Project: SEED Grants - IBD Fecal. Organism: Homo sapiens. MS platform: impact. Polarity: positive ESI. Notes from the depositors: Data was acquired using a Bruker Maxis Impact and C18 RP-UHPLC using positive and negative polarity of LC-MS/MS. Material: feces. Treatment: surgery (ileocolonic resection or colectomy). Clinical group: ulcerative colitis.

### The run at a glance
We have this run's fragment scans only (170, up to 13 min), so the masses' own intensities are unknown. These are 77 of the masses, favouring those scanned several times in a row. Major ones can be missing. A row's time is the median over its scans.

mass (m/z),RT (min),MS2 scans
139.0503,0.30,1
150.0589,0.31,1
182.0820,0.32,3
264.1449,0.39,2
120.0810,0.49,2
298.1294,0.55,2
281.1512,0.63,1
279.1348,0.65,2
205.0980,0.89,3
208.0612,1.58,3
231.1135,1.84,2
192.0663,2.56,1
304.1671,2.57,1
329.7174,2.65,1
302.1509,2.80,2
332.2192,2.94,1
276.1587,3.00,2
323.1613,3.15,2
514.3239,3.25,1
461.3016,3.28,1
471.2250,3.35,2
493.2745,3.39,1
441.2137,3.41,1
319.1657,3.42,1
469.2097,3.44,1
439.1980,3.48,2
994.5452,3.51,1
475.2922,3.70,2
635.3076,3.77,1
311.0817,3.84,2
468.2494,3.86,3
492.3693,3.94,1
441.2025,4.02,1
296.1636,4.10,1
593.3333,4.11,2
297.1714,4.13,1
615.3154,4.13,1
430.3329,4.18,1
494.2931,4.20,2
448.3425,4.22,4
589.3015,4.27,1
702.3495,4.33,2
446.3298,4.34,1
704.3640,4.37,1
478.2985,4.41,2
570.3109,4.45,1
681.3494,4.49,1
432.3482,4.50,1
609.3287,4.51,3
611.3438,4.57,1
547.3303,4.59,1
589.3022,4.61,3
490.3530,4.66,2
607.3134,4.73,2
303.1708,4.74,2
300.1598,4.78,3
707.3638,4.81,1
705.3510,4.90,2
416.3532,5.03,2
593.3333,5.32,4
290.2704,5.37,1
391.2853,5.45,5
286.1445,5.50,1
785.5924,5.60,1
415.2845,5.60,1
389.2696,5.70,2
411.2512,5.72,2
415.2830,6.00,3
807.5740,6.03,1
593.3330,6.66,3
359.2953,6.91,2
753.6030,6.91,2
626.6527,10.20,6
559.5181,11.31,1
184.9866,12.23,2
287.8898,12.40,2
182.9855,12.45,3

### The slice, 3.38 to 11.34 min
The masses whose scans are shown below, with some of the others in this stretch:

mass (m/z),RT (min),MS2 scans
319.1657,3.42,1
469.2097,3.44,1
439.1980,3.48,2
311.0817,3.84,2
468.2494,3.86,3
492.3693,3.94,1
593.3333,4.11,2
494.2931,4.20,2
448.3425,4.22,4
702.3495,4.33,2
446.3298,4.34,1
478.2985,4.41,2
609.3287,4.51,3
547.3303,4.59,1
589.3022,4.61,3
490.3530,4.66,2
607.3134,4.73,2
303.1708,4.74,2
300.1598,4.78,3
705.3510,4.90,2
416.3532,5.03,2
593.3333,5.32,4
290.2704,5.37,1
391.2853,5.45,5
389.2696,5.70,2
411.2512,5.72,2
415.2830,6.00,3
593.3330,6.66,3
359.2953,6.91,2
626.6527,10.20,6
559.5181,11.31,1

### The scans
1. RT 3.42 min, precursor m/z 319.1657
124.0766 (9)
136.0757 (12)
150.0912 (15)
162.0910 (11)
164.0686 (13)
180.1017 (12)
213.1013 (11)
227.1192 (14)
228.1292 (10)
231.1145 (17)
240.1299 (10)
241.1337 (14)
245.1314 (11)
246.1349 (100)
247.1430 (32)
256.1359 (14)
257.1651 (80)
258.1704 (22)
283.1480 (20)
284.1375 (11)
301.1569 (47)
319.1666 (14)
Ion formula probably C17H23N2O4+.
Peak formulas, by exact mass:
124.0766 C7H10NO+
136.0757 C8H10NO+
150.0912 C9H12NO+
162.0910 C10H12NO+
180.1017 C10H14NO2+
213.1013 C13H13N2O+
227.1192 C14H15N2O+ loss of C3H8O3
231.1145 C13H15N2O2+ loss of C4H8O2
241.1337 C15H17N2O+ loss of C2H6O3
247.1430 C14H19N2O2+ loss of C3H4O2
257.1651 C16H21N2O+ loss of CH2O3
301.1569 C17H21N2O3+ loss of H2O
319.1666 C17H23N2O4+ (precursor)

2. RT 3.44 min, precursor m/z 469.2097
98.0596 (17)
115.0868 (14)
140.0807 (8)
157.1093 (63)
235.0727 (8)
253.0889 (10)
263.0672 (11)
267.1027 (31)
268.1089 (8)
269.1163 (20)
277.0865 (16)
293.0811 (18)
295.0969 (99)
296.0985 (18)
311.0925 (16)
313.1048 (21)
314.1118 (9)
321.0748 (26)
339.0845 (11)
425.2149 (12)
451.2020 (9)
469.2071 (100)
Likely formula C24H28N4O6 ([M+H]+, ion C24H29N4O6+).
Peak formulas, by exact mass:
98.0596 C5H8NO+
115.0868 C5H11N2O+
157.1093 C6H13N4O+
235.0727 C11H11N2O4+
253.0889 C19H11N+•
263.0672 C12H11N2O5+
267.1027 C17H15O3+
277.0865 C18H13O3+
293.0811 C18H13O4+
295.0969 C18H15O4+
311.0925 C18H15O5+
313.1048 C16H15N3O4+•
339.0845 C17H13N3O5+•
469.2071 C24H29N4O6+ (precursor)

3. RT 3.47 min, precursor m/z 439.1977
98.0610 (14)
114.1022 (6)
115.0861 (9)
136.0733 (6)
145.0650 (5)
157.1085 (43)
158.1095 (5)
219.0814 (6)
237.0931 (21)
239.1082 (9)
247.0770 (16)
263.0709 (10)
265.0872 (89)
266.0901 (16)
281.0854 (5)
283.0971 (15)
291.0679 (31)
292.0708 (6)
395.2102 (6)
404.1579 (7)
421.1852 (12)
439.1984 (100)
Tentatively NC(N)=NCCCCNC(=O)C1c2cc(C=CC(=O)O)ccc2OC1c1ccc(O)cc1 or a related isomer (C23H26N4O5, [M+H]+).
Peak formulas, by exact mass:
98.0610 C5H8NO+
114.1022 C5H12N3+
115.0861 C5H11N2O+
145.0650 C10H9O+
157.1085 C6H13N4O+
219.0814 C16H11O+
239.1082 C16H15O2+
247.0770 C17H11O2+
263.0709 C17H11O3+
265.0872 C17H13O3+
283.0971 C17H15O4+
395.2102 C22H27N4O3+ loss of CO2
421.1852 C23H25N4O4+ loss of H2O
439.1984 C23H27N4O5+ (precursor)
Candidates for C23H26N4O5 [M+H]+, with the chance of each:
38% NC(N)=NCCCCNC(=O)C1c2cc(C=CC(=O)O)ccc2OC1c1ccc(O)cc1
7% NC(N)=NCCCCNC(=O)C=Cc1ccc2c(c1)C(C(=O)O)C(c1ccc(O)cc1)O2
3% N=C(N)NCCCCNC(=O)C1C(=Cc2ccc(O)cc2)C(=O)OC1c1ccc(O)cc1 (in silico)
52% not listed

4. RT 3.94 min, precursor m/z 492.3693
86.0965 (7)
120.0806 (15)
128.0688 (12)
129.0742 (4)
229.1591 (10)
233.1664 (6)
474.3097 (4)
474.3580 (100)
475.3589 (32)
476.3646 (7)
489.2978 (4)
Likely formula C29H49NO5 ([M+H]+, ion C29H50NO5+). Class: Steroids and steroid derivatives.
Peak formulas, by exact mass:
86.0965 C5H12N+
120.0806 C8H10N+
229.1591 C16H21O+
474.3580 C29H48NO4+ loss of H2O

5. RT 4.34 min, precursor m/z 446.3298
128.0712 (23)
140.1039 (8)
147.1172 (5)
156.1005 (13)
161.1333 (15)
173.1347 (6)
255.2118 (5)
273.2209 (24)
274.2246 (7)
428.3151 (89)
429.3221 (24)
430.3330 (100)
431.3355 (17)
Ion formula C27H44NO4+; adduct and structure open.
Peak formulas, by exact mass:
128.0712 C6H10NO2+
147.1172 C11H15+
161.1333 C12H17+
255.2118 C19H27+
273.2209 C19H29O+
428.3151 C27H42NO3+ loss of H2O
429.3221 C27H43NO3+•

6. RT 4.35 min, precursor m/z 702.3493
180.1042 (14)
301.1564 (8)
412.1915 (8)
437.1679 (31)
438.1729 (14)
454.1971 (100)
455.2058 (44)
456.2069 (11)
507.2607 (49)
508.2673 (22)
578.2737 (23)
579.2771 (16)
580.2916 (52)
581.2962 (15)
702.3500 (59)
No annotation.

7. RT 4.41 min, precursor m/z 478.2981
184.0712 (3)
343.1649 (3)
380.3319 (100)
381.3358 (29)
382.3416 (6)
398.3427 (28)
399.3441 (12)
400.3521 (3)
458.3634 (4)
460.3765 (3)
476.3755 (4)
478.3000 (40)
Ion formula probably C27H44NO4S+. Class: Steroids and steroid derivatives.
Peak formulas, by exact mass:
380.3319 C27H42N+ loss of H2O4S
398.3427 C27H44NO+ loss of SO3
478.3000 C27H44NO4S+ (precursor)

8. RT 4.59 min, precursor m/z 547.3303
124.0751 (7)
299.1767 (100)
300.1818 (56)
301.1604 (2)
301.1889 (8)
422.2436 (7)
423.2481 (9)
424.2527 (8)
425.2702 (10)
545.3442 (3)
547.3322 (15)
Likely formula C32H42N4O4 ([M+H]+, ion C32H43N4O4+).
Peak formulas, by exact mass:
124.0751 C7H10NO+
299.1767 C18H23N2O2+
301.1889 C13H25N4O4+
422.2436 C25H32N3O3+
547.3322 C32H43N4O4+ (precursor)

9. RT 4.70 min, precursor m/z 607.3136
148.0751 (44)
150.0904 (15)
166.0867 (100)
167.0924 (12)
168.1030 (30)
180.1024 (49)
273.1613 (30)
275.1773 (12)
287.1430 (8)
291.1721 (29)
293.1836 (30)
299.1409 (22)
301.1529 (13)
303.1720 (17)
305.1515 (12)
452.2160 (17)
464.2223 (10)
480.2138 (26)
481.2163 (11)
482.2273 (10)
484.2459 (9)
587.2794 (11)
Ion formula probably C33H43N4O7+.
Peak formulas, by exact mass:
148.0751 C9H10NO+
150.0904 C7H10N4+•
166.0867 C9H12NO2+
168.1030 C9H14NO2+
180.1024 C10H14NO2+
273.1613 C16H21N2O2+
275.1773 C16H23N2O2+
287.1430 C21H19O+
291.1721 C16H23N2O3+
293.1836 C11H25N4O5+
299.1409 C17H19N2O3+
303.1720 C17H23N2O3+
305.1515 C16H21N2O4+
452.2160 C25H30N3O5+
464.2223 C31H30NO3+
480.2138 C26H30N3O6+
482.2273 C26H32N3O6+
484.2459 C26H34N3O6+

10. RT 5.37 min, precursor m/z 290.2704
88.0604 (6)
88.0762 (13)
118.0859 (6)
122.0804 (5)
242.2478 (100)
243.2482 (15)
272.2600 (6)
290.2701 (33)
Likely formula C16H35NO3 ([M+H]+, ion C16H36NO3+). Class: Organonitrogen compounds.
Peak formulas, by exact mass:
88.0762 C4H10NO+
118.0859 C5H12NO2+
122.0804 C4H12NO3+
242.2478 C15H32NO+ loss of CH4O2
272.2600 C16H34NO2+ loss of H2O
290.2701 C16H36NO3+ (precursor)
Candidates for C16H35NO3 [M+H]+, with the chance of each:
46% N,N-bis(2-hydroxyethyl)dodecan-1-amine oxide, CCCCCCCCCCCC[N+]([O-])(CCO)CCO
54% not listed

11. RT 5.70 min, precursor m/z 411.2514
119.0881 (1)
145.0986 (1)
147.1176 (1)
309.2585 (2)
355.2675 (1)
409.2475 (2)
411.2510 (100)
Ion formula probably C24H36NaO4+.
Peak formulas, by exact mass:
147.1176 C11H15+
309.2585 C23H33+

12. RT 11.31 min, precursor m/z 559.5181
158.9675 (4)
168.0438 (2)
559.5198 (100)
Ion formula C34H68N2NaO2+; adduct and structure open. Another ion of the same compound would help confirm this.

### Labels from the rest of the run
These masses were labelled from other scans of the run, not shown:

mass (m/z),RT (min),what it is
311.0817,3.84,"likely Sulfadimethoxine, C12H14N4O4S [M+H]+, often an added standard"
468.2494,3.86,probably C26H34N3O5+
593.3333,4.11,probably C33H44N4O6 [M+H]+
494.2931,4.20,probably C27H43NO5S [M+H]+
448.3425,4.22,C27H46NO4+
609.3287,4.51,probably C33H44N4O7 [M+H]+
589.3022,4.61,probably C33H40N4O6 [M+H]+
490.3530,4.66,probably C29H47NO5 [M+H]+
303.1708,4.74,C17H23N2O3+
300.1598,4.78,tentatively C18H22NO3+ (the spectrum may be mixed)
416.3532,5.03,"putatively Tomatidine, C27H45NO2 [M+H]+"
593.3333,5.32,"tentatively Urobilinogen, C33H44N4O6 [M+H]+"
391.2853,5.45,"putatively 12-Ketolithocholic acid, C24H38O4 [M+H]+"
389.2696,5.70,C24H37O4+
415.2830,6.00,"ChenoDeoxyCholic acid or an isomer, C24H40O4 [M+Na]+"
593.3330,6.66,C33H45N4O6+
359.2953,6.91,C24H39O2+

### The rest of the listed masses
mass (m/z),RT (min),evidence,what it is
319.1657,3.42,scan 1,tentatively C17H23N2O4+
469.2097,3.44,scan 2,probably C24H28N4O6 [M+H]+
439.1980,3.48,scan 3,"tentatively NC(N)=NCCCCNC(=O)C1c2cc(C=CC(=O)O)ccc2OC1c1ccc(O)cc1 or an isomer, C23H26N4O5 [M+H]+"
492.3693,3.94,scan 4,probably C29H49NO5 [M+H]+
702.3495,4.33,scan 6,not assigned
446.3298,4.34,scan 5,C27H44NO4+
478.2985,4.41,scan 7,tentatively C27H44NO4S+
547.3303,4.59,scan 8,probably C32H42N4O4 [M+H]+
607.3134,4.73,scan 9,tentatively C33H43N4O7+
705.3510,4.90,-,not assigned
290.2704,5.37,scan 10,probably C16H35NO3 [M+H]+
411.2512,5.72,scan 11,tentatively C24H36NaO4+
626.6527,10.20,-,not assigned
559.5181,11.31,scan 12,probably C34H68N2NaO2+